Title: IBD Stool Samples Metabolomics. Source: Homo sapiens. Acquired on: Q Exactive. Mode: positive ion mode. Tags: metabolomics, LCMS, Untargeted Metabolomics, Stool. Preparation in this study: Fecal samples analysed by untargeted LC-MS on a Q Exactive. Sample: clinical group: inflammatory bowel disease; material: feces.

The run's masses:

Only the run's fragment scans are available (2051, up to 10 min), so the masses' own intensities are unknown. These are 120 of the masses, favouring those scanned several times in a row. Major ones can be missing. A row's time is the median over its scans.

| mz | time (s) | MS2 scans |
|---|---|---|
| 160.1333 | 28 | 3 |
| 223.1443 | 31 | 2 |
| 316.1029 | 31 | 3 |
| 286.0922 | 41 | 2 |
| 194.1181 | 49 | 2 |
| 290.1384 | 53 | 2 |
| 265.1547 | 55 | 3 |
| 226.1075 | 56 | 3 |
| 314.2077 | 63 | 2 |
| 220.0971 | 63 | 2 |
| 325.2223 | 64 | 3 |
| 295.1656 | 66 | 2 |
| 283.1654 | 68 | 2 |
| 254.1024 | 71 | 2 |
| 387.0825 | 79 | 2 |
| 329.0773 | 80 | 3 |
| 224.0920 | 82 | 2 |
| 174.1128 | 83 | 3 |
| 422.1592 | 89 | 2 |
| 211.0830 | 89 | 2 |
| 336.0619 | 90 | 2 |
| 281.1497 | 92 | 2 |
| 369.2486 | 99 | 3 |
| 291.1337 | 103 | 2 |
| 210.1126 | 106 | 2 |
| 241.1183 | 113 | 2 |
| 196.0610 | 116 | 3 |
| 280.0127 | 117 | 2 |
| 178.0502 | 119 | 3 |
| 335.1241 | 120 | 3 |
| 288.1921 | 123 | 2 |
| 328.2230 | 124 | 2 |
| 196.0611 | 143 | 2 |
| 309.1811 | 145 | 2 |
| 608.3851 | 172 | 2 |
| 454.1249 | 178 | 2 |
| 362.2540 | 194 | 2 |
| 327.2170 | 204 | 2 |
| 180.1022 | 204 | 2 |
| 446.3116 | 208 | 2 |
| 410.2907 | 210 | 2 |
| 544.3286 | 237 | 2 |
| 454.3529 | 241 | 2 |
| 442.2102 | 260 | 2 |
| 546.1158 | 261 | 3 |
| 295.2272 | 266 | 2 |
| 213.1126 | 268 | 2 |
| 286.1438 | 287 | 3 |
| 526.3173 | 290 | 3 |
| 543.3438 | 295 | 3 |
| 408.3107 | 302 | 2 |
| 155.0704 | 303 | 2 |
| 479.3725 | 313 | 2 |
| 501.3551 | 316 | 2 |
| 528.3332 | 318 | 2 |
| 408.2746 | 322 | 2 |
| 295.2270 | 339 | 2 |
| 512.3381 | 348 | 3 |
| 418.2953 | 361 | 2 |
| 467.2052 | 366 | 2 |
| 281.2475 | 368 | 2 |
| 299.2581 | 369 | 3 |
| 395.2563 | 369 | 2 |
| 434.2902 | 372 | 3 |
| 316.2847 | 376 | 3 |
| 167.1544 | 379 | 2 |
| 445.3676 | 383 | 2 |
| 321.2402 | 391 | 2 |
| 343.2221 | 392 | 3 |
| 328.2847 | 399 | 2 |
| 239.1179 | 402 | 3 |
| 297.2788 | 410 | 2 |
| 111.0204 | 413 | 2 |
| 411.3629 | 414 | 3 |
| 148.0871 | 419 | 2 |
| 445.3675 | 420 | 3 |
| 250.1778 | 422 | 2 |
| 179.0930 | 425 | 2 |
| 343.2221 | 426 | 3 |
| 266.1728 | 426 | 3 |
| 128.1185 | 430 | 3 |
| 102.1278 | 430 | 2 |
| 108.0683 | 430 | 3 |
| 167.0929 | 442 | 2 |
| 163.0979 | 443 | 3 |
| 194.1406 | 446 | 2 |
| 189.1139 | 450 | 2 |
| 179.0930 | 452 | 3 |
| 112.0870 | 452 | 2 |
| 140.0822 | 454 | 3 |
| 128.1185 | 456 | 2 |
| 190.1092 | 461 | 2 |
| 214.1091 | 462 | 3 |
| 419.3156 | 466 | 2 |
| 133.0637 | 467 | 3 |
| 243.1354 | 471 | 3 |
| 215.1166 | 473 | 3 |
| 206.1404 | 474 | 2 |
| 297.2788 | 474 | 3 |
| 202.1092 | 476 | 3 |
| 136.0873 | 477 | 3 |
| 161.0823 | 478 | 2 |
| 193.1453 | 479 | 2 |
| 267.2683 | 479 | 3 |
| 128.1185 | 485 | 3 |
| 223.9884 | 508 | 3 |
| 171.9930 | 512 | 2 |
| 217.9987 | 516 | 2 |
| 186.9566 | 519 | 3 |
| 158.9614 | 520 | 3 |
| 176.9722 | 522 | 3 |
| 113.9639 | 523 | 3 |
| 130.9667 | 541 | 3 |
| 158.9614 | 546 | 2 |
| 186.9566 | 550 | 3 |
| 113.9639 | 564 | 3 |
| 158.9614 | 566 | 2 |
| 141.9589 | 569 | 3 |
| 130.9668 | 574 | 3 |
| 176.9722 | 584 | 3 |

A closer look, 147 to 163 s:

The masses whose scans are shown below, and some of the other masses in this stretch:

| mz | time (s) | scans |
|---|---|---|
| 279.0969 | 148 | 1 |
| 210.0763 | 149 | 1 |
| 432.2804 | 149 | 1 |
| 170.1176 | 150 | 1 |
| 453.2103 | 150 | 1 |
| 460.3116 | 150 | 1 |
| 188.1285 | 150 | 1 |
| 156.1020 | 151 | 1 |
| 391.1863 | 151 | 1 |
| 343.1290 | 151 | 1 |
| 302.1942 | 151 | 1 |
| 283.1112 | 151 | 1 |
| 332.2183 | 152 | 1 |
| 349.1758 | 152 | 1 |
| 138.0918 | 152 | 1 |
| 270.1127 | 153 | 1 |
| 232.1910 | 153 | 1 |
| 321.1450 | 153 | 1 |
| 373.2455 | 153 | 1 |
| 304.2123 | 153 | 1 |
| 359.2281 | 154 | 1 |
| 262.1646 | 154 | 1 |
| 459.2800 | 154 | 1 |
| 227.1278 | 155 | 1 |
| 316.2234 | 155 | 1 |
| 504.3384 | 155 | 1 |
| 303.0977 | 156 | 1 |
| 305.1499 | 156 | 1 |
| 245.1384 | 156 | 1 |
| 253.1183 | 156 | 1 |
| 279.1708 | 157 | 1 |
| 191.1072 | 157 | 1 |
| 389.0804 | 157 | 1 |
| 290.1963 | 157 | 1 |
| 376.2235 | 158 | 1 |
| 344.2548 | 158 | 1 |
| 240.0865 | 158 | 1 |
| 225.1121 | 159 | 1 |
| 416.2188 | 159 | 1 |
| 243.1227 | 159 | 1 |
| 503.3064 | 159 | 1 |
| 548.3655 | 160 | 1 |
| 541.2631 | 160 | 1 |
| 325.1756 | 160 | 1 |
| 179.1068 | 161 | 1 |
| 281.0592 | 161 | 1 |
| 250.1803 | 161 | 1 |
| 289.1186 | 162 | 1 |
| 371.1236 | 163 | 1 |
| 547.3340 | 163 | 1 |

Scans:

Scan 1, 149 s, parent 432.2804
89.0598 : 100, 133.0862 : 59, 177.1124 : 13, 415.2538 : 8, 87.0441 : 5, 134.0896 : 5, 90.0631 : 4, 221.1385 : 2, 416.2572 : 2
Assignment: Likely Nonaethylene glycol, OCCOCCOCCOCCOCCOCCOCCOCCOCCO (C18H38O10, [M+NH4]+).
Possible structures for C18H38O10 [M+NH4]+ (probability): Nonaethylene glycol, OCCOCCOCCOCCOCCOCCOCCOCCOCCO 88% | something else 12%
Fragment ions: 87.0441 C4H7O2+ | 89.0598 C4H9O2+ from *CCOCCO | 133.0862 C6H13O3+ from *CCOCCOCCO | 177.1124 C8H17O4+ from *CCOCCOCCOCCO | 415.2538 C18H39O10+ (loss of NH3)

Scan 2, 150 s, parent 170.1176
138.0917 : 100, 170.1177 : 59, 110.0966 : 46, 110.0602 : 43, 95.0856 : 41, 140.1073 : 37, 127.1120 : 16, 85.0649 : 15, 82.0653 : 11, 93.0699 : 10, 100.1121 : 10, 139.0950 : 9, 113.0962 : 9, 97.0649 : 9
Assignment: Ion C9H16NO2+, likely [M+H]+ of C9H15NO2; structure open.
Fragment ions: 82.0653 C5H8N+ (loss of C4H8O2) | 85.0649 C5H9O+ (loss of C4H7NO) | 93.0699 C7H9+ (loss of C2H7NO2) | 95.0856 C7H11+ (loss of C2H5NO2) | 97.0649 C6H9O+ (loss of C3H7NO) | 100.1121 C6H14N+ (loss of C3H2O2) | 110.0602 C6H8NO+ (loss of C3H8O) | 110.0966 C7H12N+ (loss of C2H4O2) | 113.0962 C7H13O+ (loss of C2H3NO) | 127.1120 C8H15O+ (loss of HNCO) | 138.0917 C8H12NO+ (loss of CH4O) | 140.1073 C8H14NO+ (loss of CH2O) | 170.1177 precursor

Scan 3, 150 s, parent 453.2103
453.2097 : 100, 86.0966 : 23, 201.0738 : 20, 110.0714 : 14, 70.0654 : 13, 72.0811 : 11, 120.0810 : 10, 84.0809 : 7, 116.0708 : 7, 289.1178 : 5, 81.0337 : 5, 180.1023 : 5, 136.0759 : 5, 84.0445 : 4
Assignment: Elutes with scan 1, and the two masses fit one molecule, C18H38O10, as [M+NH4]+ there and [M+K]+ here. Without that clue: Fragments with one fitting formula: 136.0759 C8H10NO+, 120.0810 C8H10N+, 116.0708 C5H10NO2+, 110.0714 C5H8N3+, 86.0966 C5H12N+, 84.0809 C5H10N+, 84.0445 C4H6NO+, 81.0337 C5H5O+, 72.0811 C4H10N+, 70.0654 C4H8N+. Possible markers: 136.0759 (tyrosine immonium), 120.0810 (phenylalanine immonium), 110.0714 (histidine immonium).

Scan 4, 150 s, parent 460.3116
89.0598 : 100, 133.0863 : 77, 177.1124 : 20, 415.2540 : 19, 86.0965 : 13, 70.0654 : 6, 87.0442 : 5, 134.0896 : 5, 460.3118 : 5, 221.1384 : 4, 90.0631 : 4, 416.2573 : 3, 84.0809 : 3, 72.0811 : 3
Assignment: Tentatively PEG-10EO, CCOCCOCCOCCOCCOCCOCCOCCOCCOCCO (C20H42O10, [M+NH4]+). Likely class: Organooxygen compounds.
Possible structures for C20H42O10 [M+NH4]+ (probability): PEG-10EO, CCOCCOCCOCCOCCOCCOCCOCCOCCOCCO 54% | something else 46%
Fragment ions: 87.0442 C4H7O2+ | 89.0598 C4H9O2+ | 133.0863 C6H13O3+ | 177.1124 C8H17O4+ | 221.1384 C10H21O5+ | 415.2540 C18H39O10+ (loss of C2H7N) | 460.3118 precursor

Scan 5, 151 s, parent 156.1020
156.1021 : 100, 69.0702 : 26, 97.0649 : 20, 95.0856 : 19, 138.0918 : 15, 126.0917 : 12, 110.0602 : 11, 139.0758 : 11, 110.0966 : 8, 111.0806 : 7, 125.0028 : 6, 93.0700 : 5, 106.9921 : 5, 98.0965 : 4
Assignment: Ion formula C8H14NO2+; adduct and structure open.
Fragment ions: 69.0702 C5H9+ (loss of C3H5NO2) | 93.0700 C7H9+ (loss of CH5NO2) | 95.0856 C7H11+ (loss of CH3NO2) | 97.0649 C6H9O+ (loss of C2H5NO) | 98.0965 C6H12N+ (loss of C2H2O2) | 110.0602 C6H8NO+ (loss of C2H6O) | 110.0966 C7H12N+ (loss of CH2O2) | 111.0806 C7H11O+ (loss of CH3NO) | 126.0917 C7H12NO+ (loss of CH2O) | 138.0918 C8H12NO+ (loss of H2O) | 139.0758 C8H11O2+ (loss of NH3) | 156.1021 precursor

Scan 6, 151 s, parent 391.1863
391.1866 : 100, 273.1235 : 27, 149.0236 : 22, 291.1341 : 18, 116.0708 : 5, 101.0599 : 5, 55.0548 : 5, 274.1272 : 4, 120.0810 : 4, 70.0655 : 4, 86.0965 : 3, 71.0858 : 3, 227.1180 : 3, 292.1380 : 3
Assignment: Ranked ion formulas (unconfirmed): C20H27N2O6+ 0.74. If C20H27N2O6+: fragments: 291.1341 C15H19N2O4+, 273.1235 C15H17N2O3+, 227.1180 C14H15N2O+, 149.0236 C8H5O3+, 120.0810 C8H10N+, 116.0708 C5H10NO2+, 101.0599 C5H9O2+, 86.0965 C5H12N+, 71.0858 C5H11+, 70.0655 C4H8N+, 55.0548 C4H7+.

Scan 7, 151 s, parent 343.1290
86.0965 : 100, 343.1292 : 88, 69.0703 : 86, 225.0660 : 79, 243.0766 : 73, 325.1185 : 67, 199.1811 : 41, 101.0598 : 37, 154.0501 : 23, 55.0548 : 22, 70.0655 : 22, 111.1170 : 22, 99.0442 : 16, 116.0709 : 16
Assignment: Ion C18H19N2O5+, likely [M+H]+ of C18H18N2O5; structure open.
Fragment ions: 55.0548 C4H7+ | 69.0703 C5H9+ | 70.0655 C4H8N+ | 86.0965 C5H12N+ | 99.0442 C5H7O2+ | 101.0598 C5H9O2+ | 116.0709 C5H10NO2+ | 154.0501 C7H8NO3+ | 225.0660 C13H9N2O2+ | 243.0766 C13H11N2O3+ | 325.1185 C18H17N2O4+ (loss of H2O) | 343.1292 precursor

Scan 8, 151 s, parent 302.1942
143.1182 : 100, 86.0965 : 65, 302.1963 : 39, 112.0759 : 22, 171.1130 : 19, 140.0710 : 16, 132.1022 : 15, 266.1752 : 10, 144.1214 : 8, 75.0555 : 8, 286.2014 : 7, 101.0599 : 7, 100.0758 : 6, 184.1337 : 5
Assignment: Fragments with one fitting formula: 143.1182 C7H15N2O+, 132.1022 C6H14NO2+, 101.0599 C5H9O2+, 100.0758 C5H10NO+, 86.0965 C5H12N+, 75.0555 C2H7N2O+. Possible markers: 86.0965 (leucine or isoleucine immonium).

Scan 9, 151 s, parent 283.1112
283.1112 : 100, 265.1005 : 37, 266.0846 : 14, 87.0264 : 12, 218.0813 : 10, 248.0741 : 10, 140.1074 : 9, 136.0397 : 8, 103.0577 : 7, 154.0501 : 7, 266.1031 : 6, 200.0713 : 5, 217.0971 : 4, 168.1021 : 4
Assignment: Ion C13H19N2O3S+, likely [M+H]+ of C13H18N2O3S; structure open. Likely class: Benzene and substituted derivatives.
Fragment ions: 87.0264 C4H7S+ | 103.0577 C5H11S+ | 136.0397 C7H6NO2+ | 140.1074 C8H14NO+ | 154.0501 C7H8NO3+ | 168.1021 C9H14NO2+ | 200.0713 C12H10NO2+ | 217.0971 C12H13N2O2+ | 218.0813 C12H12NO3+ | 248.0741 C13H14NO2S+ (loss of H2O + NH3) | 265.1005 C13H17N2O2S+ (loss of H2O) | 266.0846 C13H16NO3S+ (loss of NH3) | 283.1112 precursor

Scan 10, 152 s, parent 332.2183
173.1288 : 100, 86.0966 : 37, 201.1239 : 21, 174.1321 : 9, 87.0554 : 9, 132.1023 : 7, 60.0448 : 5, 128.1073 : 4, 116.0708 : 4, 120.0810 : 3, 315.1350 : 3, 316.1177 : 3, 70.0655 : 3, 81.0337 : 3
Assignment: Ion C15H30N3O5+, likely [M+H]+ of C15H29N3O5; structure open. Likely class: Carboxylic acids and derivatives.
Possible structures for C15H29N3O5 [M+H]+ (probability): Ser-Ile-Ile, CCC(C)C(NC(=O)C(NC(=O)C(N)CO)C(C)CC)C(=O)O 16% | Ser-Ile-Leu, CCC(C)C(NC(=O)C(N)CO)C(=O)NC(CC(C)C)C(=O)O 10% | Ser-Leu-Leu, CC(C)CC(NC(=O)C(CC(C)C)NC(=O)C(N)CO)C(=O)O 4% | Ser-Leu-Ile, CCC(C)C(NC(=O)C(CC(C)C)NC(=O)C(N)CO)C(=O)O 4% | something else 66%
Fragment ions: 60.0448 C2H6NO+ | 86.0966 C5H12N+ | 87.0554 C3H7N2O+ | 128.1073 C7H14NO+ | 132.1023 C6H14NO2+ | 173.1288 C8H17N2O2+ | 201.1239 C9H17N2O3+

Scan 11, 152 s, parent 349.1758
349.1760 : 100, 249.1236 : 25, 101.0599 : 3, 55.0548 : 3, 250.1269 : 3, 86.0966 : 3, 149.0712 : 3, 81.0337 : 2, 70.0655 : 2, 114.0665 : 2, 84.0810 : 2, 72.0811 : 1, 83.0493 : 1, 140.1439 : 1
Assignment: Best ion formula, uncertain: C18H25N2O5+. This scan alone may not settle the call.
Fragment ions: 55.0548 C4H7+ | 70.0655 C4H8N+ | 72.0811 C4H10N+ | 81.0337 C5H5O+ | 83.0493 C5H7O+ | 84.0810 C5H10N+ | 86.0966 C5H12N+ | 101.0599 C5H9O2+ | 140.1439 C9H18N+ | 149.0712 C8H9N2O+ | 249.1236 C13H17N2O3+ | 349.1760 precursor

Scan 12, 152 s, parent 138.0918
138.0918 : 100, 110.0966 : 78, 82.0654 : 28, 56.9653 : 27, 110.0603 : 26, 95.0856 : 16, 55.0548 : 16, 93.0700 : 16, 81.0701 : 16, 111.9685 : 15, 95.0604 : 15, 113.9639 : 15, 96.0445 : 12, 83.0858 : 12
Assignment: Best ion formula, uncertain: C8H12NO+.
Fragment ions: 55.0548 C4H7+ (loss of C4H5NO) | 81.0701 C6H9+ (loss of C2H3NO) | 82.0654 C5H8N+ (loss of C3H4O) | 83.0858 C6H11+ (loss of C2HNO) | 93.0700 C7H9+ (loss of CH3NO) | 95.0856 C7H11+ (loss of HNCO) | 96.0445 C5H6NO+ (loss of C3H6) | 110.0603 C6H8NO+ (loss of C2H4) | 110.0966 C7H12N+ (loss of CO) | 138.0918 precursor

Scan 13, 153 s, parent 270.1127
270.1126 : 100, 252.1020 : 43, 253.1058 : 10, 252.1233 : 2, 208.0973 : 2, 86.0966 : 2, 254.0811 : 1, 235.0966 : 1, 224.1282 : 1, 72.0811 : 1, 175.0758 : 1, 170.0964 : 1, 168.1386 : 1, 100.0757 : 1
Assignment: Ion formula C16H16NO3+; adduct and structure open.
Fragment ions: 252.1020 C16H14NO2+ (loss of H2O) | 270.1126 precursor

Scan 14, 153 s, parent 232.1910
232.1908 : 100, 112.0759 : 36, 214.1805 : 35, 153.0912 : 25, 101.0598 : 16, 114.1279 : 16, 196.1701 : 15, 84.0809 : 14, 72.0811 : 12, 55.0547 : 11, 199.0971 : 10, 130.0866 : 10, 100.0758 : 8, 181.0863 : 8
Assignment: Ion C12H26NO3+, likely [M+H]+ of C12H25NO3; structure open.
Fragment ions: 55.0547 C4H7+ | 72.0811 C4H10N+ | 84.0809 C5H10N+ | 100.0758 C5H10NO+ | 101.0598 C5H9O2+ | 112.0759 C6H10NO+ | 114.1279 C7H16N+ | 130.0866 C6H12NO2+ | 196.1701 C12H22NO+ (loss of 2 H2O) | 214.1805 C12H24NO2+ (loss of H2O) | 232.1908 precursor

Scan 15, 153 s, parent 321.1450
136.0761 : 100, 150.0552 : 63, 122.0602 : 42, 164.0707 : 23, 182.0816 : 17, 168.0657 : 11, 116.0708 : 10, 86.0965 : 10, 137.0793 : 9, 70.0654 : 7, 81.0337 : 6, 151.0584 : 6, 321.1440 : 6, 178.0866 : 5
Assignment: Best ion formula, uncertain: C16H21N2O5+. This spectrum alone may not be enough to confirm it.
Fragment ions: 70.0654 C4H8N+ | 81.0337 C5H5O+ | 86.0965 C5H12N+ | 116.0708 C5H10NO2+ | 122.0602 C7H8NO+ | 136.0761 C8H10NO+ | 150.0552 C8H8NO2+ | 164.0707 C9H10NO2+ | 168.0657 C8H10NO3+ | 178.0866 C10H12NO2+ | 182.0816 C9H12NO3+ | 321.1440 precursor

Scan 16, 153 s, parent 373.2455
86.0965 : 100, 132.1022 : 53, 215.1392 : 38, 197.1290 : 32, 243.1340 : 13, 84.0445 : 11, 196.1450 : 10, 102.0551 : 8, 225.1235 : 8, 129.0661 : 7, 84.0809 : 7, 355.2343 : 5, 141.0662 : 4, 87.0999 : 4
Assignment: [M+H]+ of C17H32N4O5; a weak lead is Gln-Leu-Ile, CCC(C)C(NC(=O)C(CC(C)C)NC(=O)C(N)CCC(N)=O)C(=O)O or something close to it. Likely class: Carboxylic acids and derivatives.
Fragment ions: 84.0445 C4H6NO+ | 84.0809 C5H10N+ | 86.0965 C5H12N+ | 102.0551 C4H8NO2+ | 129.0661 C5H9N2O2+ | 132.1022 C6H14NO2+ | 141.0662 C6H9N2O2+ | 196.1450 C10H18N3O+ | 197.1290 C10H17N2O2+ | 215.1392 C10H19N2O3+ | 225.1235 C11H17N2O3+ | 243.1340 C11H19N2O4+ | 355.2343 C17H31N4O4+ (loss of H2O)

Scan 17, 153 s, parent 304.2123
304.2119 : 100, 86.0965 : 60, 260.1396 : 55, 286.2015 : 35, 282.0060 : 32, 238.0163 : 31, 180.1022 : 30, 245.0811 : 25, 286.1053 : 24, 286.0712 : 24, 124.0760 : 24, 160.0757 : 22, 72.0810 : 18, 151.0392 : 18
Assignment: Ion formula C15H30NO5+; adduct and structure open. This scan alone may not settle the call.

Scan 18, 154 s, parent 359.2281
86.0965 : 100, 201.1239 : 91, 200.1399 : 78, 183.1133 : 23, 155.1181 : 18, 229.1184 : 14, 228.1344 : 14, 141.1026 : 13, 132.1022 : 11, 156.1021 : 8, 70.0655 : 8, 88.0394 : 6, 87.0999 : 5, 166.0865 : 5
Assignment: [M+H]+ of C16H30N4O5; a weak lead is Asn-Leu-Ile, CCC(C)C(NC(=O)C(CC(C)C)NC(=O)C(N)CC(N)=O)C(=O)O or something close to it.
Fragment ions: 70.0655 C4H8N+ | 86.0965 C5H12N+ | 88.0394 C3H6NO2+ | 132.1022 C6H14NO2+ | 141.1026 C7H13N2O+ | 155.1181 C8H15N2O+ | 156.1021 C8H14NO2+ | 166.0865 C9H12NO2+ | 183.1133 C9H15N2O2+ | 200.1399 C9H18N3O2+ | 201.1239 C9H17N2O3+ | 228.1344 C10H18N3O3+ | 229.1184 C10H17N2O4+

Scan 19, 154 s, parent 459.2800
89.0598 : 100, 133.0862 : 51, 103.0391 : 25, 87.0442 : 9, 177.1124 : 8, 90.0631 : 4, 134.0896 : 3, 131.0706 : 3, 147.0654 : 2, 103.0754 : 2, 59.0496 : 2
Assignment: Likely decaethylene glycol, OCCOCCOCCOCCOCCOCCOCCOCCOCCOCCO (C20H42O11, [M+H]+).
Possible structures for C20H42O11 [M+H]+ (probability): decaethylene glycol, OCCOCCOCCOCCOCCOCCOCCOCCOCCOCCO 79% | something else 21%
Fragment ions: 87.0442 C4H7O2+ | 89.0598 C4H9O2+ from *CCOCCO | 103.0391 C4H7O3+ | 133.0862 C6H13O3+ from *CCOCCOCCO | 177.1124 C8H17O4+ from *CCOCCOCCOCCO

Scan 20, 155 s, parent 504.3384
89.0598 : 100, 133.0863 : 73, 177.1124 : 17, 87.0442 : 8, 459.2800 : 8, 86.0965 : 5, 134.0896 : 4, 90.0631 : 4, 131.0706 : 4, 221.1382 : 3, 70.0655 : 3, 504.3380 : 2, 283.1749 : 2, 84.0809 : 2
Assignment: Tentatively CCOCCOCCOCCOCCOCCOCCOCCOCCOCCOCCO (C22H46O11, [M+NH4]+).
Possible structures for C22H46O11 [M+NH4]+ (probability): CCOCCOCCOCCOCCOCCOCCOCCOCCOCCOCCO 63% | OCCOCCOCCOCCOCCCCOCCOCCOCCOCCOCCO 3% | something else 34%
Fragment ions: 87.0442 C4H7O2+ | 89.0598 C4H9O2+ | 133.0863 C6H13O3+ | 177.1124 C8H17O4+ | 459.2800 C20H43O11+ (loss of C2H7N) | 504.3380 precursor

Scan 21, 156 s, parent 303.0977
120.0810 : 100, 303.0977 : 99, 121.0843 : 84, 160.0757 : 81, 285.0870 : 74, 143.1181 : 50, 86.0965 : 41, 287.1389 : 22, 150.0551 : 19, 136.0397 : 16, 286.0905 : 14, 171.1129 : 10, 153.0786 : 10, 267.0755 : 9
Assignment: Ion C15H15N2O5+, likely [M+H]+ of C15H14N2O5; structure open.
Fragment ions: 120.0810 C8H10N+ | 136.0397 C7H6NO2+ | 150.0551 C8H8NO2+ | 160.0757 C10H10NO+ | 285.0870 C15H13N2O4+ (loss of H2O) | 303.0977 precursor

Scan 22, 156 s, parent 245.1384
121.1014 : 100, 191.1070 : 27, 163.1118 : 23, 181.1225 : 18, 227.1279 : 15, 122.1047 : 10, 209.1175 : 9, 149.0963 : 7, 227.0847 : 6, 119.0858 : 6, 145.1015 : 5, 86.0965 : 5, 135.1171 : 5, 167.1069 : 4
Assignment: Ion C12H21O5+, likely [M+H]+ of C12H20O5; structure open.
Fragment ions: 119.0858 C9H11+ | 121.1014 C9H13+ | 135.1171 C10H15+ | 145.1015 C11H13+ | 149.0963 C10H13O+ | 163.1118 C11H15O+ | 167.1069 C10H15O2+ (loss of C2H6O3) | 181.1225 C11H17O2+ (loss of CH2O2 + H2O) | 191.1070 C12H15O2+ (loss of 3 H2O) | 209.1175 C12H17O3+ (loss of 2 H2O) | 227.1279 C12H19O4+ (loss of H2O)

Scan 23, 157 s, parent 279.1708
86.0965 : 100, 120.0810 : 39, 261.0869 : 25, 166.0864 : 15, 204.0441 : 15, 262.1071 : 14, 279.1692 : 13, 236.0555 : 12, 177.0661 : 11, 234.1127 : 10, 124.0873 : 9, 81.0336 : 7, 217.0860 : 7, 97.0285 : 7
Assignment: [M+H]+ of C15H22N2O3; a weak lead is H-Leu-Phe-OH, CC(C)CC(N)C(=O)NC(Cc1ccccc1)C(=O)O or something close to it.
Possible structures for C15H22N2O3 [M+H]+ (probability): H-Leu-Phe-OH, CC(C)CC(N)C(=O)NC(Cc1ccccc1)C(=O)O 14% | something else 86%
Fragment ions: 81.0336 C5H5O+ | 86.0965 C5H12N+ | 97.0285 C5H5O2+ | 120.0810 C8H10N+ | 166.0864 C9H12NO2+ | 177.0661 C9H9N2O2+ | 234.1127 C13H16NO3+ (loss of C2H7N) | 279.1692 precursor

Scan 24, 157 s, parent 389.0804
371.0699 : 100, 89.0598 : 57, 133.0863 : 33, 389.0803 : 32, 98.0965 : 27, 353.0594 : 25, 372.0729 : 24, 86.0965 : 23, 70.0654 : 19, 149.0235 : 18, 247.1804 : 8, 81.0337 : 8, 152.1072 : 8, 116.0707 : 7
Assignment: Ranked ion formulas (unconfirmed): C18H17N2O6S+ 0.83. Top candidate: [M+H]+ of C18H16N2O6S. If C18H17N2O6S+: fragment formulas: 371.0699 C18H15N2O5S+, 353.0594 C18H13N2O4S+, 149.0235 C8H5O3+, 116.0707 C5H10NO2+, 89.0598 C4H9O2+, 81.0337 C5H5O+, 70.0654 C4H8N+. Neutral losses: H2O to 371.0699, 2 H2O to 353.0594.

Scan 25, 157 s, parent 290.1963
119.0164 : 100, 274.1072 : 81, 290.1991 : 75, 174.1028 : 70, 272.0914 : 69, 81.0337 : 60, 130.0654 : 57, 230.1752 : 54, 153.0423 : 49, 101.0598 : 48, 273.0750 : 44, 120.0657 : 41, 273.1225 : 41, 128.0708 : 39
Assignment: Best ion formula, uncertain: C14H28NO5+. This scan alone may not settle the call.

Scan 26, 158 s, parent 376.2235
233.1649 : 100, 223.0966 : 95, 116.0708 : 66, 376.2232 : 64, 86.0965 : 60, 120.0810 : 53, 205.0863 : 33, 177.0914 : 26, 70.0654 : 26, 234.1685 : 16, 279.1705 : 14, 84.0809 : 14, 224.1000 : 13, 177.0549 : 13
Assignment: Ion C20H30N3O4+, likely [M+H]+ of C20H29N3O4; structure open.
Possible structures for C20H29N3O4 [M+H]+ (probability): Phe-Ile-Pro, CCC(C)C(NC(=O)C(N)Cc1ccccc1)C(=O)N1CCCC1C(=O)O 5% | Leu-Phe-Pro, CC(C)CC(N)C(=O)NC(Cc1ccccc1)C(=O)N1CCCC1C(=O)O 4% | Phe-Leu-Pro, CC(C)CC(NC(=O)C(N)Cc1ccccc1)C(=O)N1CCCC1C(=O)O 4% | Ile-Phe-Pro, CCC(C)C(N)C(=O)NC(Cc1ccccc1)C(=O)N1CCCC1C(=O)O 4% | something else 83%
Fragment ions: 70.0654 C4H8N+ | 84.0809 C5H10N+ | 86.0965 C5H12N+ | 116.0708 C5H10NO2+ | 120.0810 C8H10N+ | 177.0549 C10H9O3+ | 177.0914 C11H13O2+ | 205.0863 C12H13O3+ | 223.0966 C12H15O4+ | 233.1649 C14H21N2O+ | 279.1705 C15H23N2O3+ (loss of C5H7NO) | 376.2232 precursor

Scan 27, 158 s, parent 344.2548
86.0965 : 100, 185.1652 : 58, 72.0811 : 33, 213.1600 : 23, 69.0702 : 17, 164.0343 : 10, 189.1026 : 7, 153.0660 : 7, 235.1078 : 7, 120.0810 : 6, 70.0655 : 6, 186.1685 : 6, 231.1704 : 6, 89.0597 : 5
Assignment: Ion C17H34N3O4+, likely [M+H]+ of C17H33N3O4; structure open. Likely class: Polypeptides.
Possible structures for C17H33N3O4 [M+H]+ (probability): Val-Ile-Ile, CCC(C)C(NC(=O)C(NC(=O)C(N)C(C)C)C(C)CC)C(=O)O 6% | Val-Ile-Leu, CCC(C)C(NC(=O)C(N)C(C)C)C(=O)NC(CC(C)C)C(=O)O 4% | Val-Leu-Ile, CCC(C)C(NC(=O)C(CC(C)C)NC(=O)C(N)C(C)C)C(=O)O 3% | something else 87%
Fragment ions: 69.0702 C5H9+ | 70.0655 C4H8N+ | 72.0811 C4H10N+ | 86.0965 C5H12N+ | 120.0810 C8H10N+ | 153.0660 C7H9N2O2+ | 164.0343 C8H6NO3+ | 185.1652 C10H21N2O+ | 189.1026 C11H13N2O+ | 213.1600 C11H21N2O2+ | 231.1704 C11H23N2O3+

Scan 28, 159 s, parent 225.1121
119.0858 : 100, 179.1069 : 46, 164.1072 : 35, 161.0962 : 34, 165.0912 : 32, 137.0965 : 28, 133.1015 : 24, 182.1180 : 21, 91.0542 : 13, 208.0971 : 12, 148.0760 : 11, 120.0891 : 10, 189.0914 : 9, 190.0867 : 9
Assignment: Ion C12H17O4+, likely [M+H]+ of C12H16O4; structure open.
Fragment ions: 91.0542 C7H7+ | 119.0858 C9H11+ | 133.1015 C10H13+ (loss of C2H4O4) | 137.0965 C9H13O+ (loss of C3H4O3) | 161.0962 C11H13O+ (loss of CH2O2 + H2O) | 165.0912 C10H13O2+ (loss of C2H4O2) | 179.1069 C11H15O2+ (loss of CH2O2) | 189.0914 C12H13O2+ (loss of 2 H2O)

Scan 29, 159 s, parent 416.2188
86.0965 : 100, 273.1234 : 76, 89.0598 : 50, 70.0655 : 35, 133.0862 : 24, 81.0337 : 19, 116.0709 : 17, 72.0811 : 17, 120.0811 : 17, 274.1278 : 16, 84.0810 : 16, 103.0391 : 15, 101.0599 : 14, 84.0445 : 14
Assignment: Ranked ion formulas (unconfirmed): C22H30N3O5+ 0.30. Fragments with one fitting formula: 133.0862 C6H13O3+, 120.0811 C8H10N+, 116.0709 C5H10NO2+, 103.0391 C4H7O3+, 101.0599 C5H9O2+, 89.0598 C4H9O2+, 86.0965 C5H12N+, 84.0810 C5H10N+, 84.0445 C4H6NO+, 81.0337 C5H5O+, 72.0811 C4H10N+, 70.0655 C4H8N+. Possible markers: 133.0862 (polyethylene glycol unit), 120.0811 (phenylalanine immonium), 89.0598 (polyethylene glycol unit).

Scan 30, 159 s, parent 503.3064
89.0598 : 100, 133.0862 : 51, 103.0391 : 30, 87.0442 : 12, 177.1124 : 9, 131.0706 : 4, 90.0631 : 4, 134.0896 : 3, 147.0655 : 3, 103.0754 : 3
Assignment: undecaethylene glycol, C22H46O12, [M+H]+, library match (level 2). SMILES C(CO)OCCOCCOCCOCCOCCOCCOCCOCCOCCOCCO.
Fragment ions: 87.0442 C4H7O2+ | 89.0598 C4H9O2+ from *CCOCCO | 131.0706 C6H11O3+ | 133.0862 C6H13O3+ from *CCOCCOCCO | 177.1124 C8H17O4+ from *CCOCCOCCOCCO

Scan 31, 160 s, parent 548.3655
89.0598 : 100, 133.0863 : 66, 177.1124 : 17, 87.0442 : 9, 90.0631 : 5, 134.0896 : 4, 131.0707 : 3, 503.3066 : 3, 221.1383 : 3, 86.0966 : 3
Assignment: Ion C24H54NO12+, likely [M+NH4]+ of C24H50O12; structure open.
Possible structures for C24H50O12 [M+NH4]+ (probability): CCOCCOCCOCCOCCOCCOCCOCCOCCOCCOCCOCCO (in silico) 13% | something else 87%
Fragment ions: 87.0442 C4H7O2+ | 89.0598 C4H9O2+ | 133.0863 C6H13O3+ | 177.1124 C8H17O4+

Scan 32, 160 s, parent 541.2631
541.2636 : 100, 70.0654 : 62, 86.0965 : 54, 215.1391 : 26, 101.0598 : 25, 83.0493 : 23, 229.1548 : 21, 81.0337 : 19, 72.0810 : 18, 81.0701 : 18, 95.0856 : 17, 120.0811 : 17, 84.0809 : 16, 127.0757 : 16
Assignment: Comes out with scan 30, and the two masses fit one molecule, C22H46O12, as [M+H]+ there and [M+K]+ here. Going by this scan only: Fragments with one fitting formula: 127.0757 C7H11O2+, 120.0811 C8H10N+, 101.0598 C5H9O2+, 95.0856 C7H11+, 86.0965 C5H12N+, 84.0809 C5H10N+, 83.0493 C5H7O+, 81.0701 C6H9+, 81.0337 C5H5O+, 72.0810 C4H10N+, 70.0654 C4H8N+. Possible markers: 120.0811 (phenylalanine immonium), 86.0965 (leucine or isoleucine immonium), 84.0809 (lysine or pipecolate immonium).

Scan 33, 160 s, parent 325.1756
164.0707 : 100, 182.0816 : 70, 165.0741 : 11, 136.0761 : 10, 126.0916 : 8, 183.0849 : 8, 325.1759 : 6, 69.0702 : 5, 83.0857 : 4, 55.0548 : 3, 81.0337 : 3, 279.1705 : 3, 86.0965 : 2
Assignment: Best ion formula, uncertain: C16H25N2O5+. This spectrum alone may not be enough to confirm it.
Fragment ions: 69.0702 C5H9+ | 83.0857 C6H11+ | 126.0916 C7H12NO+ | 136.0761 C8H10NO+ | 164.0707 C9H10NO2+ | 182.0816 C9H12NO3+ | 325.1759 precursor

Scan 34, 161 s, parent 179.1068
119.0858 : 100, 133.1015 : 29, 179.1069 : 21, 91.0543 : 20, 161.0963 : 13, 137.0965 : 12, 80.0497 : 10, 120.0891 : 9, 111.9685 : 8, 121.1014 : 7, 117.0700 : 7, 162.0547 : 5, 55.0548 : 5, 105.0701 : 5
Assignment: Ion C11H15O2+, likely [M+H]+ of C11H14O2; structure open.
Fragment ions: 55.0548 C4H7+ | 91.0543 C7H7+ (loss of C4H8O2) | 105.0701 C8H9+ (loss of C3H6O2) | 117.0700 C9H9+ (loss of C2H6O2) | 119.0858 C9H11+ (loss of C2H4O2) | 121.1014 C9H13+ (loss of C2H2O2) | 133.1015 C10H13+ (loss of CH2O2) | 137.0965 C9H13O+ (loss of C2H2O) | 161.0963 C11H13O+ (loss of H2O) | 179.1069 precursor

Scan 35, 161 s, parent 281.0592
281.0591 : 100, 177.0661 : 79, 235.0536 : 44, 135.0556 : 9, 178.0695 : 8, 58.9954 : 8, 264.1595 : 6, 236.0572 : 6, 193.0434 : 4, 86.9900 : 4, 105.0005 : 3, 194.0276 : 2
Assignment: Ion C12H13N2O4S+, likely [M+H]+ of C12H12N2O4S; structure open. Likely class: Carboxylic acids and derivatives.
Possible structures for C12H12N2O4S [M+H]+ (probability): CC(=O)Nc1ccc(O)c(C2=NC(C(=O)O)CS2)c1 (in silico) 18% | CC(=O)Nc1ccc(C2=NC(C(=O)O)CS2)c(O)c1 (in silico) 4% | something else 78%
Fragment ions: 58.9954 C2H3S+ | 86.9900 C3H3OS+ | 135.0556 C7H7N2O+ | 177.0661 C9H9N2O2+ | 193.0434 C9H9N2OS+ (loss of C3H4O3) | 235.0536 C11H11N2O2S+ (loss of CH2O2) | 281.0591 precursor

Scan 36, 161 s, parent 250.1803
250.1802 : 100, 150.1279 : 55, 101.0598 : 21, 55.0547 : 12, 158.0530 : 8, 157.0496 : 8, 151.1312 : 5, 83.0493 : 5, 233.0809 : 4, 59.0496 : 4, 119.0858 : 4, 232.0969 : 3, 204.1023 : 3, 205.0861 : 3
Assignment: Ion formula C15H24NO2+; adduct and structure open. This scan alone may not settle the call.
Fragment ions: 55.0547 C4H7+ | 59.0496 C3H7O+ | 83.0493 C5H7O+ | 101.0598 C5H9O2+ | 119.0858 C9H11+ | 150.1279 C10H16N+ | 250.1802 precursor

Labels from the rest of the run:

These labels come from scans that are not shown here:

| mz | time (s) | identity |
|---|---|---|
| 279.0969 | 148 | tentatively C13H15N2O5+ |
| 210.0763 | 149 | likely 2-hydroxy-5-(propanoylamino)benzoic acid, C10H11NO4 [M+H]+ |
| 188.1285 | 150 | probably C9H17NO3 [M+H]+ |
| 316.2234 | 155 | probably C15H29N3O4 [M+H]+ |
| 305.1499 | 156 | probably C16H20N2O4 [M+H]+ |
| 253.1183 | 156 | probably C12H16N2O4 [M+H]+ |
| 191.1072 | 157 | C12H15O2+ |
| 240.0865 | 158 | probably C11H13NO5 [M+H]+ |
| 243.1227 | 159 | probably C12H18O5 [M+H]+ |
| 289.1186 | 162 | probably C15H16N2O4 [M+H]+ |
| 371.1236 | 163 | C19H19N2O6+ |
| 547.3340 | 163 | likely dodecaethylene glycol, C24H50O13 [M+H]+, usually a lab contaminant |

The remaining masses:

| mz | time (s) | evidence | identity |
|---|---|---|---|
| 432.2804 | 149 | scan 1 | likely Nonaethylene glycol, C18H38O10 [M+NH4]+, usually a lab contaminant |
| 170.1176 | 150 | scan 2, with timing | probably [M+H-H2O]+ of the molecule that gives 188.1285 (C9H17NO3) |
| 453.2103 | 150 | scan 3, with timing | probably [M+K]+ of the molecule that gives 432.2804 (likely Nonaethylene glycol), usually a lab contaminant |
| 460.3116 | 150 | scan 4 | tentatively PEG-10EO, C20H42O10 [M+NH4]+, usually a lab contaminant |
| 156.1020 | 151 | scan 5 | C8H14NO2+ |
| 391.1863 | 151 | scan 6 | not assigned |
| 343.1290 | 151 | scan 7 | probably C18H18N2O5 [M+H]+ |
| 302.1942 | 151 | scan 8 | not assigned |
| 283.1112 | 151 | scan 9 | probably C13H18N2O3S [M+H]+ |
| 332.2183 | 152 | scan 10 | probably C15H29N3O5 [M+H]+ |
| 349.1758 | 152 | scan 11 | tentatively C18H25N2O5+ |
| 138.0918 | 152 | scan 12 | tentatively C8H12NO+ |
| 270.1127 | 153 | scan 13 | C16H16NO3+ |
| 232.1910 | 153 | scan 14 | probably C12H25NO3 [M+H]+ |
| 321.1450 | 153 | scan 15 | tentatively C16H21N2O5+ |
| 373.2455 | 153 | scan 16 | tentatively Gln-Leu-Ile or an isomer, C17H32N4O5 [M+H]+ |
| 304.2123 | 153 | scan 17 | probably C15H30NO5+ |
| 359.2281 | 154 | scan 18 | tentatively Asn-Leu-Ile or an isomer, C16H30N4O5 [M+H]+ |
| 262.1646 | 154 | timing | probably [M+NH4]+ of the molecule that gives 245.1384 (C12H20O5) |
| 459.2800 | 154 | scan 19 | likely decaethylene glycol, C20H42O11 [M+H]+, usually a lab contaminant |
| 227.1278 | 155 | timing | probably [M+H-H2O]+ of the molecule that gives 245.1384 (C12H20O5) |
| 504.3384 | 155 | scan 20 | tentatively CCOCCOCCOCCOCCOCCOCCOCCOCCOCCOCCO, C22H46O11 [M+NH4]+, usually a lab contaminant |
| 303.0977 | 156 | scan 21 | probably C15H14N2O5 [M+H]+ |
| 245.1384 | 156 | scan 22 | probably C12H20O5 [M+H]+ |
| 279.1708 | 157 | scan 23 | tentatively H-Leu-Phe-OH or an isomer, C15H22N2O3 [M+H]+ |
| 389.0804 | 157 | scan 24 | not assigned |
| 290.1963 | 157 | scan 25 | tentatively C14H28NO5+ |
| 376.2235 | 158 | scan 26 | probably C20H29N3O4 [M+H]+ |
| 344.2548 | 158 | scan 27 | probably C17H33N3O4 [M+H]+ |
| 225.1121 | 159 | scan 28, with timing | probably [M+H-H2O]+ of the molecule that gives 243.1227 (C12H18O5) |
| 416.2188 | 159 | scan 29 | not assigned |
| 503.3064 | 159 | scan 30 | putatively undecaethylene glycol, C22H46O12 [M+H]+, usually a lab contaminant |
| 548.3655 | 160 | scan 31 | probably C24H50O12 [M+NH4]+, in a PEG-type series, so probably a contaminant |
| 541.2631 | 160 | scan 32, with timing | probably [M+K]+ of the molecule that gives 503.3064 (putatively undecaethylene glycol), usually a lab contaminant |
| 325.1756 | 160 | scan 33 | tentatively C16H25N2O5+ |
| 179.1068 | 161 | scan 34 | probably C11H14O2 [M+H]+ |
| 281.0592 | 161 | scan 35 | probably C12H12N2O4S [M+H]+ |
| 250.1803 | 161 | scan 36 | probably C15H24NO2+ |

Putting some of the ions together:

- At 149 s, 2 masses probably come from one molecule, likely Nonaethylene glycol (C18H38O10), usually a lab contaminant: 432.2804 [M+NH4]+ and 453.2103 [M+K]+.
- At 150 s, 2 masses probably come from one molecule, C9H17NO3: 188.1285 [M+H]+ and 170.1176 [M+H-H2O]+.
- At 156 s, 3 masses probably come from one molecule, C12H20O5: 245.1384 [M+H]+, 262.1646 [M+NH4]+ and 227.1278 [M+H-H2O]+.
- At 159 s, 2 masses probably come from one molecule, C12H18O5: 243.1227 [M+H]+ and 225.1121 [M+H-H2O]+.
- At 159 s, 2 masses probably come from one molecule, putatively undecaethylene glycol (C22H46O12), usually a lab contaminant: 503.3064 [M+H]+ and 541.2631 [M+K]+.